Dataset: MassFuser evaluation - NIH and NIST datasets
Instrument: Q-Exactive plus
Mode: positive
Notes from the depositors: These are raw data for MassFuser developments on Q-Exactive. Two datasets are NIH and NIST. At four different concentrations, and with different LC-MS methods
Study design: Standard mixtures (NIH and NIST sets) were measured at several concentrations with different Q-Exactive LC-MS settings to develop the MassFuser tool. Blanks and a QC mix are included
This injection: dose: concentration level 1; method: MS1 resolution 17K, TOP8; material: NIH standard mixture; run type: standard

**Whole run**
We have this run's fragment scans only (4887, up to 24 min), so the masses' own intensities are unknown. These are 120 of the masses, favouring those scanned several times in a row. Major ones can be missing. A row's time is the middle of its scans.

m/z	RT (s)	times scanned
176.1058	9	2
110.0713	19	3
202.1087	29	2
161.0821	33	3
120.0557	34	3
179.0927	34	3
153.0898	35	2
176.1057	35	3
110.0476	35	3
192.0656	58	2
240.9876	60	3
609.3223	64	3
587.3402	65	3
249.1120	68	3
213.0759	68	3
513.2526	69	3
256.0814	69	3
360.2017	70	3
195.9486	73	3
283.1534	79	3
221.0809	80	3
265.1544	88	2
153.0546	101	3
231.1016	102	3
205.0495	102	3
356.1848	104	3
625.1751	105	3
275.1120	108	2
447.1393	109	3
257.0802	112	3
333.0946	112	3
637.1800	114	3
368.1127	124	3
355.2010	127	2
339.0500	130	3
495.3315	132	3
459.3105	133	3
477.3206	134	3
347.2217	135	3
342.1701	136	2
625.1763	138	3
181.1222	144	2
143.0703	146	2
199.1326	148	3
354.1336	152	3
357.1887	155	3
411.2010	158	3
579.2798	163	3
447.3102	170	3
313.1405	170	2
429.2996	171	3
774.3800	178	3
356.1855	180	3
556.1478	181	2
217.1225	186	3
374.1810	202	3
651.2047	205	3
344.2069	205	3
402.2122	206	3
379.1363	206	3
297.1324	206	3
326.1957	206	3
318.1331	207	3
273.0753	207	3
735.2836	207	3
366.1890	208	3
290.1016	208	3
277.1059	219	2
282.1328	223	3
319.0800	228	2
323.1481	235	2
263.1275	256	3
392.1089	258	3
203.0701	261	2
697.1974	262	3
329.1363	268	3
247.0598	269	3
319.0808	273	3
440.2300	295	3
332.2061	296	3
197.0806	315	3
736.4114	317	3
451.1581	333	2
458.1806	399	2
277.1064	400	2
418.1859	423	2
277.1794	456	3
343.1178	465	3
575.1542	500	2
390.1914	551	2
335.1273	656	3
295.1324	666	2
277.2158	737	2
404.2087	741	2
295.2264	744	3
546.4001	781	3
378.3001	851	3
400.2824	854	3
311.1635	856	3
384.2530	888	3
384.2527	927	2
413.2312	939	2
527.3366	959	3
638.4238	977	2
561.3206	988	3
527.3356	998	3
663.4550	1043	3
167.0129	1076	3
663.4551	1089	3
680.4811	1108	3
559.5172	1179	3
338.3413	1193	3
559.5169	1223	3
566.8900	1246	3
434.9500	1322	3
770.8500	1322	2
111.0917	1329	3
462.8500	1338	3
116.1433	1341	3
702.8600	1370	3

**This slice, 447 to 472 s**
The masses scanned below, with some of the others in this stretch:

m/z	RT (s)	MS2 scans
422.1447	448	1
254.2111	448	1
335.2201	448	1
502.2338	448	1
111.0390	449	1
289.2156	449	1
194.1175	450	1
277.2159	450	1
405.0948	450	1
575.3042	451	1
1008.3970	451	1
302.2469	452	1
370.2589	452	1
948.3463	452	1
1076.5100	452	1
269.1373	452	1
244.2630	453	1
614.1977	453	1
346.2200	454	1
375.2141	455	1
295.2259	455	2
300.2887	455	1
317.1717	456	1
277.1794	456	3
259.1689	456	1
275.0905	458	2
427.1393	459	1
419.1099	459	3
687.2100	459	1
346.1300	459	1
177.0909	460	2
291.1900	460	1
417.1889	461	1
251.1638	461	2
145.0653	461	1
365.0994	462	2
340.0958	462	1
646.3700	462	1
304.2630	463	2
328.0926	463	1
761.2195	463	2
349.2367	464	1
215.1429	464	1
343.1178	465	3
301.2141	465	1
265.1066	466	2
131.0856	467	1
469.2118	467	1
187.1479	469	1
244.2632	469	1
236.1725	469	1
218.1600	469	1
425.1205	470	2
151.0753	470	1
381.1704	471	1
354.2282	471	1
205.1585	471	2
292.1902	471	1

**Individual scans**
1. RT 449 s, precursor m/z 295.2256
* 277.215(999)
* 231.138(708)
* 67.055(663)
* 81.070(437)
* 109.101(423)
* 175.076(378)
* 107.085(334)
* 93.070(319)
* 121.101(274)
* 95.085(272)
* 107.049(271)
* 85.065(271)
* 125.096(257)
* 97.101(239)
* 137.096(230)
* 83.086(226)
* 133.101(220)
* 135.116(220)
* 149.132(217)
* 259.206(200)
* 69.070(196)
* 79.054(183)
Composition C18H31O3+; not identified further. Confidence 1.00.
Peak assignments:
- 277.215 = C18H29O2+
- 259.206 = C18H27O+
- 149.132 = C11H17+
- 137.096 = C9H13O+
- 135.116 = C10H15+
- 133.101 = C10H13+
- 125.096 = C8H13O+
- 121.101 = C9H13+
- 109.101 = C8H13+
- 107.085 = C8H11+
- 107.049 = C7H7O+
- 97.101 = C7H13+
- 95.085 = C7H11+
- 93.070 = C7H9+
- 85.065 = C5H9O+
- 83.086 = C6H11+
- 81.070 = C6H9+
- 79.054 = C6H7+
- 69.070 = C5H9+
- 67.055 = C5H7+

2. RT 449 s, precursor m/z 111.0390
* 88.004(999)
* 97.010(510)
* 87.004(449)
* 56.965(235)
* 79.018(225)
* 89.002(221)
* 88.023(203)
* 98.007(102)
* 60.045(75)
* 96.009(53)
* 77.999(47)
Fragments with one fitting formula: 60.045 C2H6NO+. Formula: undetermined. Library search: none.

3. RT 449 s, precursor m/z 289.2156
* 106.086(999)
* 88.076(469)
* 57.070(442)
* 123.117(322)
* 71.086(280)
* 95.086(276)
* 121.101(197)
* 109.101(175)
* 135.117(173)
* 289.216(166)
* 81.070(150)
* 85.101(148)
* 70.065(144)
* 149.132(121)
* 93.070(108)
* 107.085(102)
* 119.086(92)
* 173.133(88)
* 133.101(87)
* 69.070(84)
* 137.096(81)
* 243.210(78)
Fragments with one fitting formula: 173.133 C13H17+, 149.132 C11H17+, 137.096 C9H13O+, 135.117 C10H15+, 133.101 C10H13+, 123.117 C9H15+, 121.101 C9H13+, 119.086 C9H11+, 109.101 C8H13+, 107.085 C8H11+, 95.086 C7H11+, 93.070 C7H9+, 88.076 C4H10NO+, 85.101 C6H13+, 81.070 C6H9+, 71.086 C5H11+, 70.065 C4H8N+, 69.070 C5H9+, 57.070 C4H9+. Formula: undetermined. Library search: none.

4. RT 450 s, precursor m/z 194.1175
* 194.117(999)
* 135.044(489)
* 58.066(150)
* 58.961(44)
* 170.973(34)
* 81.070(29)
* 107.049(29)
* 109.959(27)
Composition C11H16NO2+; not identified further. Confidence 1.00.
Peak assignments:
- 194.117 = C11H16NO2+ precursor
- 135.044 = C8H7O2+
- 107.049 = C7H7O+
- 81.070 = C6H9+
- 58.066 = C3H8N+

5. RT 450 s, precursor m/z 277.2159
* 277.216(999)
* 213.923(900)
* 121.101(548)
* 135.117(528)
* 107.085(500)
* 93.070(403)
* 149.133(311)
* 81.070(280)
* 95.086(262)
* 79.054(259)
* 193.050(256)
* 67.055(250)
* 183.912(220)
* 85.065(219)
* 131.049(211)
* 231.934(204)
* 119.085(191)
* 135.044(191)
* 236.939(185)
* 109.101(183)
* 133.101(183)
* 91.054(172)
Composition C18H29O2+; not identified further. Confidence 1.00.
Peak assignments:
- 277.216 = C18H29O2+ precursor
- 149.133 = C11H17+
- 135.117 = C10H15+
- 135.044 = C8H7O2+
- 133.101 = C10H13+
- 131.049 = C9H7O+
- 121.101 = C9H13+
- 119.085 = C9H11+
- 109.101 = C8H13+
- 107.085 = C8H11+
- 95.086 = C7H11+
- 93.070 = C7H9+
- 91.054 = C7H7+
- 85.065 = C5H9O+
- 81.070 = C6H9+
- 79.054 = C6H7+
- 67.055 = C5H7+

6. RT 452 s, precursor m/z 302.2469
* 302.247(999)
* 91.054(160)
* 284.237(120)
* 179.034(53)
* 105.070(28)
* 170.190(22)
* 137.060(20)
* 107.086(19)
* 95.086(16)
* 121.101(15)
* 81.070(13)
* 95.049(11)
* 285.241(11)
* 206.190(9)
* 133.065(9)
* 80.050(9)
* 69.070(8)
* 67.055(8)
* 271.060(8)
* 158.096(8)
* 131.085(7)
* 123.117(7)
Composition C20H32NO+; not identified further. Confidence 0.97.
Peak assignments:
- 302.247 = C20H32NO+ precursor
- 284.237 = C20H30N+
- 206.190 = C14H24N+
- 170.190 = C11H24N+
- 158.096 = C11H12N+
- 133.065 = C9H9O+
- 131.085 = C10H11+
- 123.117 = C9H15+
- 121.101 = C9H13+
- 107.086 = C8H11+
- 105.070 = C8H9+
- 95.086 = C7H11+
- 95.049 = C6H7O+
- 91.054 = C7H7+
- 81.070 = C6H9+
- 80.050 = C5H6N+
- 69.070 = C5H9+
- 67.055 = C5H7+

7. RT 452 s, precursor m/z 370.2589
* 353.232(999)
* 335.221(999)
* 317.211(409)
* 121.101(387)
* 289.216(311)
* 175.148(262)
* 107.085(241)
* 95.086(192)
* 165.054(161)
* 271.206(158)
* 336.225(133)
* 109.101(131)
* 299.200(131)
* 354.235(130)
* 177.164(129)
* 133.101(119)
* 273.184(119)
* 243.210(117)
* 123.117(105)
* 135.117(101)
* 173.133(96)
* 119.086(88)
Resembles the [M+NH4]+ spectrum of Oxandrolone (CC12COC(=O)CC1CCC1C2CCC2(C)C1CCC2(C)O, m/z 324.2533); the precursor differs by +CH2O2. Formula C20H32O5, [M+NH4]+. The formula is firmer than the structure.
Peak assignments:
- 353.232 = C20H33O5+
- 335.221 = C20H31O4+
- 317.211 = C20H29O3+
- 299.200 = C20H27O2+
- 289.216 = C19H29O2+
- 271.206 = C19H27O+
- 135.117 = C10H15+
- 133.101 = C10H13+
- 121.101 = C9H13+
- 119.086 = C9H11+
- 109.101 = C8H13+
- 107.085 = C8H11+
- 95.086 = C7H11+

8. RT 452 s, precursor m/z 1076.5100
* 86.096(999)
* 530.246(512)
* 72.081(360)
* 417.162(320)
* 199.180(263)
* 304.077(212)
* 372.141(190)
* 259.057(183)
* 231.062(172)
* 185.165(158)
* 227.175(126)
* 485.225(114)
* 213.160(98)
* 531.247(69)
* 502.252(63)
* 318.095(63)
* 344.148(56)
Fragments with one fitting formula: 86.096 C5H12N+, 72.081 C4H10N+. Often a marker: 86.096 (leucine or isoleucine immonium); isomers are possible. Formula: undetermined. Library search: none.

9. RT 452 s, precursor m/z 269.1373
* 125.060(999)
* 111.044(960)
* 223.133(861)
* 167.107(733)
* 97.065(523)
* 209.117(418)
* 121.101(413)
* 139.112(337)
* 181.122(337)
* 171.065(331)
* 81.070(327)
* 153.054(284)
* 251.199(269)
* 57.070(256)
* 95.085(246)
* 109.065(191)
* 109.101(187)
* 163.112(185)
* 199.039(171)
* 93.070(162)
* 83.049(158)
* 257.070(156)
Composition C14H21O5+; not identified further. Confidence 1.00.
Peak assignments:
- 223.133 = C13H19O3+
- 209.117 = C12H17O3+
- 181.122 = C11H17O2+
- 171.065 = C8H11O4+
- 167.107 = C10H15O2+
- 163.112 = C11H15O+
- 153.054 = C8H9O3+
- 139.112 = C9H15O+
- 125.060 = C7H9O2+
- 121.101 = C9H13+
- 111.044 = C6H7O2+
- 109.101 = C8H13+
- 109.065 = C7H9O+
- 97.065 = C6H9O+
- 95.085 = C7H11+
- 93.070 = C7H9+
- 83.049 = C5H7O+
- 81.070 = C6H9+
- 57.070 = C4H9+

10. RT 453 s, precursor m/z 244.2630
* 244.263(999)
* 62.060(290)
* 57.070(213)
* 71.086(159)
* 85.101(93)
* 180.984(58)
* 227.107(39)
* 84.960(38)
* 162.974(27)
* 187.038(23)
Likely formula C15H33NO ([M+H]+, ion C15H34NO+). Confidence 0.96.
Chance of each structure for C15H33NO [M+H]+:
- 0.15 2-(tridecan-2-ylamino)ethanol, CCCCCCCCCCCC(C)NCCO
- 0.85 other
Peak assignments:
- 244.263 = C15H34NO+ precursor
- 85.101 = C6H13+
- 71.086 = C5H11+
- 62.060 = C2H8NO+
- 57.070 = C4H9+

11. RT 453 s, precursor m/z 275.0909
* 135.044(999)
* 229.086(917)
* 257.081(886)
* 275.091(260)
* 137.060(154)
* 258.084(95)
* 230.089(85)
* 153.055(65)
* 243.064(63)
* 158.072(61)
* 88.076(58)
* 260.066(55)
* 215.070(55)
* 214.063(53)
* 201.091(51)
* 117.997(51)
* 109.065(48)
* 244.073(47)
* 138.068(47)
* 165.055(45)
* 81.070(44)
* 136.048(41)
Likely formula C15H14O5 ([M+H]+, ion C15H15O5+). Confidence 0.90.
Peak assignments:
- 275.091 = C15H15O5+ precursor
- 257.081 = C15H13O4+
- 243.064 = C14H11O4+
- 229.086 = C14H13O3+
- 215.070 = C13H11O3+
- 201.091 = C13H13O2+
- 165.055 = C9H9O3+
- 153.055 = C8H9O3+
- 137.060 = C8H9O2+
- 135.044 = C8H7O2+
- 109.065 = C7H9O+
- 81.070 = C6H9+

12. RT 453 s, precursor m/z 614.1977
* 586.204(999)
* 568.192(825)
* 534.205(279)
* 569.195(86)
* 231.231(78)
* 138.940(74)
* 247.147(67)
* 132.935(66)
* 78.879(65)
Mass differences fit CO to 586.204, CH2O2 to 568.192. Formula: undetermined. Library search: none.

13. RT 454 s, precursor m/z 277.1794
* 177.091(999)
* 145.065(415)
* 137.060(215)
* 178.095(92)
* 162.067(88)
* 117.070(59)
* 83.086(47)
C17H26O4, seen as [M+H-H2O]+. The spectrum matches 6-Gingerol, CCCCCC(O)CC(=O)CCc1ccc(O)c(OC)c1 (MSI level 2).
Peak assignments:
- 177.091 = C11H13O2+
- 145.065 = C10H9O+
- 137.060 = C8H9O2+
- 117.070 = C9H9+
- 83.086 = C6H11+

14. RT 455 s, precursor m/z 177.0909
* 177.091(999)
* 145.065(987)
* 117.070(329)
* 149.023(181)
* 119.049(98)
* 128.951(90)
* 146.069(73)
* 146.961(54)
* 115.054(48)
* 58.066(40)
Composition C11H13O2+; not identified further. Confidence 1.00.
Peak assignments:
- 177.091 = C11H13O2+ precursor
- 145.065 = C10H9O+
- 119.049 = C8H7O+
- 117.070 = C9H9+
- 115.054 = C9H7+

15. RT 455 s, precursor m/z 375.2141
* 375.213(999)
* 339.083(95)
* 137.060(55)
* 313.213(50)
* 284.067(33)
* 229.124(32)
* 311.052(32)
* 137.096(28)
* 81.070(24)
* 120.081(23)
Appears at about the same time as scan 7, and the two masses fit one molecule, C20H32O5, as [M+NH4]+ there and [M+Na]+ here. From this scan alone: Fragments with one fitting formula: 120.081 C8H10N+, 81.070 C6H9+. Often a marker: 120.081 (phenylalanine immonium); isomers are possible. Formula: undetermined. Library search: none.

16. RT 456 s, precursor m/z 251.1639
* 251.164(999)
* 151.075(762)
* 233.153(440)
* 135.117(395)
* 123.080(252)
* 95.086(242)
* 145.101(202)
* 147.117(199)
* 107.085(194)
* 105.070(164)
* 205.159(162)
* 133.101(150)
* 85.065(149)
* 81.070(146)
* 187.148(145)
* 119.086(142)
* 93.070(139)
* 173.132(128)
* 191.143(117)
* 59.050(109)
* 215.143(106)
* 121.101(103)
Likely formula C15H22O3 ([M+H]+, ion C15H23O3+). Confidence 0.82.
Peak assignments:
- 251.164 = C15H23O3+ precursor
- 233.153 = C15H21O2+
- 215.143 = C15H19O+
- 205.159 = C14H21O+
- 191.143 = C13H19O+
- 187.148 = C14H19+
- 173.132 = C13H17+
- 151.075 = C9H11O2+
- 147.117 = C11H15+
- 145.101 = C11H13+
- 135.117 = C10H15+
- 133.101 = C10H13+
- 123.080 = C8H11O+
- 121.101 = C9H13+
- 119.086 = C9H11+
- 107.085 = C8H11+
- 105.070 = C8H9+
- 95.086 = C7H11+
- 93.070 = C7H9+
- 85.065 = C5H9O+
- 81.070 = C6H9+
- 59.050 = C3H7O+

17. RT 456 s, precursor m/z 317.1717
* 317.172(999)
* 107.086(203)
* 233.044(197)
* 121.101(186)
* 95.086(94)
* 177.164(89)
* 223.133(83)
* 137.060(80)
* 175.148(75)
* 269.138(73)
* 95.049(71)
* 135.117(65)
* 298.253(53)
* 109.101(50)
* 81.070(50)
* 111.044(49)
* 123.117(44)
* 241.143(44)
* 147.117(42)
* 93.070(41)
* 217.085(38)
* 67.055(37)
Ion formula probably C17H26NaO4+. Confidence 0.84.
Chance of each structure for C17H26O4 [M+Na]+:
- 0.28 Embelin, CCCCCCCCCCCC1=C(O)C(=O)C=C(O)C1=O
- 0.72 other
Peak assignments:
- 317.172 = C17H26NaO4+ precursor
- 241.143 = C13H21O4+
- 223.133 = C13H19O3+
- 217.085 = C11H14NaO3+
- 177.164 = C13H21+
- 175.148 = C13H19+
- 147.117 = C11H15+
- 137.060 = C8H9O2+
- 135.117 = C10H15+
- 123.117 = C9H15+
- 121.101 = C9H13+
- 111.044 = C6H7O2+
- 109.101 = C8H13+
- 107.086 = C8H11+
- 95.086 = C7H11+
- 95.049 = C6H7O+
- 93.070 = C7H9+
- 81.070 = C6H9+
- 67.055 = C5H7+

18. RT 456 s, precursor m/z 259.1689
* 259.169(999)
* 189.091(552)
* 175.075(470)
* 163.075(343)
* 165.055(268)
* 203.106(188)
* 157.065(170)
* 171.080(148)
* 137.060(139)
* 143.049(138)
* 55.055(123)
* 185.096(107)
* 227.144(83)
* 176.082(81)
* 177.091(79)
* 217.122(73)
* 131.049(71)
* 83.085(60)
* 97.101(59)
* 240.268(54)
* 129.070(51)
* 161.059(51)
Elutes with scan 13, and the two masses fit one molecule, C17H26O4, as [M+H-H2O]+ there and [M+H-2H2O]+ here. So this ion is probably C17H23O2+.
Peak assignments:
- 259.169 = C17H23O2+ precursor
- 217.122 = C14H17O2+
- 203.106 = C13H15O2+
- 189.091 = C12H13O2+
- 185.096 = C13H13O+
- 177.091 = C11H13O2+
- 176.082 = C11H12O2+•
- 175.075 = C11H11O2+
- 171.080 = C12H11O+
- 163.075 = C10H11O2+
- 161.059 = C10H9O2+
- 157.065 = C11H9O+
- 143.049 = C10H7O+
- 137.060 = C8H9O2+
- 131.049 = C9H7O+
- 129.070 = C10H9+
- 97.101 = C7H13+
- 83.085 = C6H11+
- 55.055 = C4H7+

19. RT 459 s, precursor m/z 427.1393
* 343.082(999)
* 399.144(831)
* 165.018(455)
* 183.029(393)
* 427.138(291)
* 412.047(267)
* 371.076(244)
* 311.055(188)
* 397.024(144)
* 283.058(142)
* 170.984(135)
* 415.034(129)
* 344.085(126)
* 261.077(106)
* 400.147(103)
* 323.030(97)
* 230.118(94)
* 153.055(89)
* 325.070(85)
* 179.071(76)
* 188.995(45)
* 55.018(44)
Mass differences fit CO to 399.144, C4H8 to 371.076. Fragments with one fitting formula: 153.055 C8H9O3+. Formula: undetermined. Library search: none.

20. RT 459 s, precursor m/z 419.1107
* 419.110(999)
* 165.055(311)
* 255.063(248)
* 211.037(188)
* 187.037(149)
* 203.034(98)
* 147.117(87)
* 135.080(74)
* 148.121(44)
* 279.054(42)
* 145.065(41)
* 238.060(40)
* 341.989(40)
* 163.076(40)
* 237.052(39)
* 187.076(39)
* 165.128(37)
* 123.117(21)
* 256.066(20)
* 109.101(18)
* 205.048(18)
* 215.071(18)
Composition C22H20NaO7+; not identified further. Confidence 0.98. Likely class: Azaphilones.
Peak assignments:
- 419.110 = C22H20NaO7+ precursor
- 255.063 = C13H12NaO4+
- 238.060 = C13H11NaO3+•
- 237.052 = C13H10NaO3+
- 215.071 = C13H11O3+
- 211.037 = C11H8NaO3+
- 205.048 = C9H10NaO4+
- 203.034 = C11H7O4+
- 187.076 = C12H11O2+
- 187.037 = C9H8NaO3+
- 165.055 = C9H9O3+
- 163.076 = C10H11O2+
- 147.117 = C11H15+
- 145.065 = C10H9O+
- 135.080 = C9H11O+
- 109.101 = C8H13+

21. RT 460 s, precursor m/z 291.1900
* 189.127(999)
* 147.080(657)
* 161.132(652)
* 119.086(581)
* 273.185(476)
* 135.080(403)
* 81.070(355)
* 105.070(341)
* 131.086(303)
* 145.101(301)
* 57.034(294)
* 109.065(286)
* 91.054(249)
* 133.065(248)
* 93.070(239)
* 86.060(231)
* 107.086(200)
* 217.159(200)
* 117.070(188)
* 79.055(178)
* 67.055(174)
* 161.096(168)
Fragments with one fitting formula: 161.132 C12H17+, 145.101 C11H13+, 131.086 C10H11+, 119.086 C9H11+, 117.070 C9H9+, 107.086 C8H11+, 105.070 C8H9+, 93.070 C7H9+, 91.054 C7H7+, 86.060 C4H8NO+, 81.070 C6H9+, 79.055 C6H7+, 67.055 C5H7+, 57.034 C3H5O+. Often a marker: 91.054 (benzyl or tropylium); isomers are possible. Candidate ion formulas, none certain: C13H27N2O5+, score 0.08. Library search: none.

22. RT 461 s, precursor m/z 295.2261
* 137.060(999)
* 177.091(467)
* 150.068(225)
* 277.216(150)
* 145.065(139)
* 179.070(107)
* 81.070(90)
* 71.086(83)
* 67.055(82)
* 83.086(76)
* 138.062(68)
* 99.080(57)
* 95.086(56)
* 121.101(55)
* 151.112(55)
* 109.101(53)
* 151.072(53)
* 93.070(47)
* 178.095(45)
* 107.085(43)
Likely formula C18H30O3 ([M+H]+, ion C18H31O3+). Confidence 0.81.
Peak assignments:
- 277.216 = C18H29O2+
- 151.112 = C10H15O+
- 150.068 = C9H10O2+•
- 145.065 = C10H9O+
- 137.060 = C8H9O2+
- 121.101 = C9H13+
- 109.101 = C8H13+
- 107.085 = C8H11+
- 99.080 = C6H11O+
- 95.086 = C7H11+
- 93.070 = C7H9+
- 83.086 = C6H11+
- 81.070 = C6H9+
- 71.086 = C5H11+
- 67.055 = C5H7+

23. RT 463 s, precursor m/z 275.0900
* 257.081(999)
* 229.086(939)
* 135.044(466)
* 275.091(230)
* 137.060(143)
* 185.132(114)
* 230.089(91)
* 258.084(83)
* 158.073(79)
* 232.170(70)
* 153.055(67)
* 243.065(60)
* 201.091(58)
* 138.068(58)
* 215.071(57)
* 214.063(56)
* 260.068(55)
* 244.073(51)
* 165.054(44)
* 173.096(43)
Likely formula C15H14O5 ([M+H]+, ion C15H15O5+). Confidence 0.90.
Peak assignments:
- 275.091 = C15H15O5+ precursor
- 257.081 = C15H13O4+
- 243.065 = C14H11O4+
- 229.086 = C14H13O3+
- 215.071 = C13H11O3+
- 201.091 = C13H13O2+
- 173.096 = C12H13O+
- 165.054 = C9H9O3+
- 153.055 = C8H9O3+
- 137.060 = C8H9O2+
- 135.044 = C8H7O2+

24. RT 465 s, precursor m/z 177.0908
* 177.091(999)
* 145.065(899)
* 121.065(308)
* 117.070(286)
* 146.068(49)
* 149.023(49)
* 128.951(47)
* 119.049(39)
Composition C11H13O2+; not identified further. Confidence 1.00.
Peak assignments:
- 177.091 = C11H13O2+ precursor
- 145.065 = C10H9O+
- 121.065 = C8H9O+
- 119.049 = C8H7O+
- 117.070 = C9H9+

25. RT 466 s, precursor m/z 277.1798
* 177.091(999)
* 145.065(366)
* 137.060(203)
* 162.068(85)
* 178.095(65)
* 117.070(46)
Putatively 6-Gingerol (C17H26O4, [M+H-H2O]+): CCCCCC(O)CC(=O)CCc1ccc(O)c(OC)c1 Regioisomers cannot be ruled out by MS2.
Peak assignments:
- 177.091 = C11H13O2+
- 145.065 = C10H9O+
- 137.060 = C8H9O2+
- 117.070 = C9H9+

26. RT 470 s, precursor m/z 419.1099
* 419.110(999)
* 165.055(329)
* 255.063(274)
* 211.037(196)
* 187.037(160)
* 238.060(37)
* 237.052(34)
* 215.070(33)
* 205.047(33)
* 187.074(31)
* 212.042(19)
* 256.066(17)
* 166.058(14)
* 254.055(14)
Composition C22H20NaO7+; not identified further. Confidence 0.98. Likely class: Azaphilones.
Peak assignments:
- 419.110 = C22H20NaO7+ precursor
- 255.063 = C13H12NaO4+
- 238.060 = C13H11NaO3+•
- 237.052 = C13H10NaO3+
- 215.070 = C13H11O3+
- 211.037 = C11H8NaO3+
- 205.047 = C9H10NaO4+
- 187.074 = C12H11O2+
- 187.037 = C9H8NaO3+
- 165.055 = C9H9O3+

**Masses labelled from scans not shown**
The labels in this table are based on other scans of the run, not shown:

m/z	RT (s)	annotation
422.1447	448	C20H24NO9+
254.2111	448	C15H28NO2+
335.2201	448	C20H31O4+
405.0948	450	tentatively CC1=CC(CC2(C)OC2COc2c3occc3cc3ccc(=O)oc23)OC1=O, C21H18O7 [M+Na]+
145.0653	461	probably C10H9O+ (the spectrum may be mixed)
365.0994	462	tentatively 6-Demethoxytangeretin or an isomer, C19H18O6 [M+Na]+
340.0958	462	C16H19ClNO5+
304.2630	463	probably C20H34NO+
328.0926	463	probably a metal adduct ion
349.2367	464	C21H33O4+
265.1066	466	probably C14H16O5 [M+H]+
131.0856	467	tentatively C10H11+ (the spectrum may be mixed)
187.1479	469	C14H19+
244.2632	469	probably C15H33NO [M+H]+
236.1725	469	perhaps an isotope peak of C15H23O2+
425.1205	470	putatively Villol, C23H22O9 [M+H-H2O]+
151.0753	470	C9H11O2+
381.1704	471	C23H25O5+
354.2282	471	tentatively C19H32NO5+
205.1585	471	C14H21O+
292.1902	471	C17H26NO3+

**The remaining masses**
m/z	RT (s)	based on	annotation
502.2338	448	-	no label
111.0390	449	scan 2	no label
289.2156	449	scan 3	no label
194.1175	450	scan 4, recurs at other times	C11H16NO2+ (perhaps background, or a peak's tail)
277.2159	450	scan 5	C18H29O2+
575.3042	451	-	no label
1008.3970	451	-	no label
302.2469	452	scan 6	C20H32NO+
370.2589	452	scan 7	probably C20H32O5 [M+NH4]+
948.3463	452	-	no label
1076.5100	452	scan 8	no label
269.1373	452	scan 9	C14H21O5+
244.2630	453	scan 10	probably C15H33NO [M+H]+
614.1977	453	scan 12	no label
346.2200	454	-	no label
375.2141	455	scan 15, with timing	probably [M+Na]+ of the molecule that gives 370.2589 (C20H32O5)
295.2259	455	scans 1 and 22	probably C18H30O3 [M+H]+
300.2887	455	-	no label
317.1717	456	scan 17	tentatively C17H26NaO4+
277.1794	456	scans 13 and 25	putatively 6-Gingerol, C17H26O4 [M+H-H2O]+
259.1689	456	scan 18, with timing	probably [M+H-2H2O]+ of the molecule that gives 277.1794 (putatively 6-Gingerol)
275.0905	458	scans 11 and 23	probably C15H14O5 [M+H]+
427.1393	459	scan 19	no label
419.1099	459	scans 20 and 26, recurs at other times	C22H20NaO7+ (perhaps background, or a peak's tail)
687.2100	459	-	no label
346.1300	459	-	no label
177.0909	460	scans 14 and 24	C11H13O2+
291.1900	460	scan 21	no label
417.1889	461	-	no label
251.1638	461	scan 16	probably C15H22O3 [M+H]+
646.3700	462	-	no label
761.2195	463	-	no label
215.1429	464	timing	probably [M+H-2H2O]+ of the molecule that gives 251.1638 (C15H22O3)
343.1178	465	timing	probably [M+H]+ of the molecule that gives 365.0994 (tentatively 6-Demethoxytangeretin or an isomer)
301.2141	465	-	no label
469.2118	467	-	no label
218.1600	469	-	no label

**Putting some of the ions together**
- At 452 s, 2 masses probably come from one molecule, C20H32O5: 370.2589 [M+NH4]+ and 375.2141 [M+Na]+.
- At 456 s, 2 masses probably come from one molecule, putatively 6-Gingerol (C17H26O4): 277.1794 [M+H-H2O]+ and 259.1689 [M+H-2H2O]+.
- At 461 s, 2 masses probably come from one molecule, C15H22O3: 251.1638 [M+H]+ and 215.1429 [M+H-2H2O]+.
- At 462 s, 2 masses probably come from one molecule, tentatively 6-Demethoxytangeretin or an isomer (C19H18O6): 365.0994 [M+Na]+ and 343.1178 [M+H]+.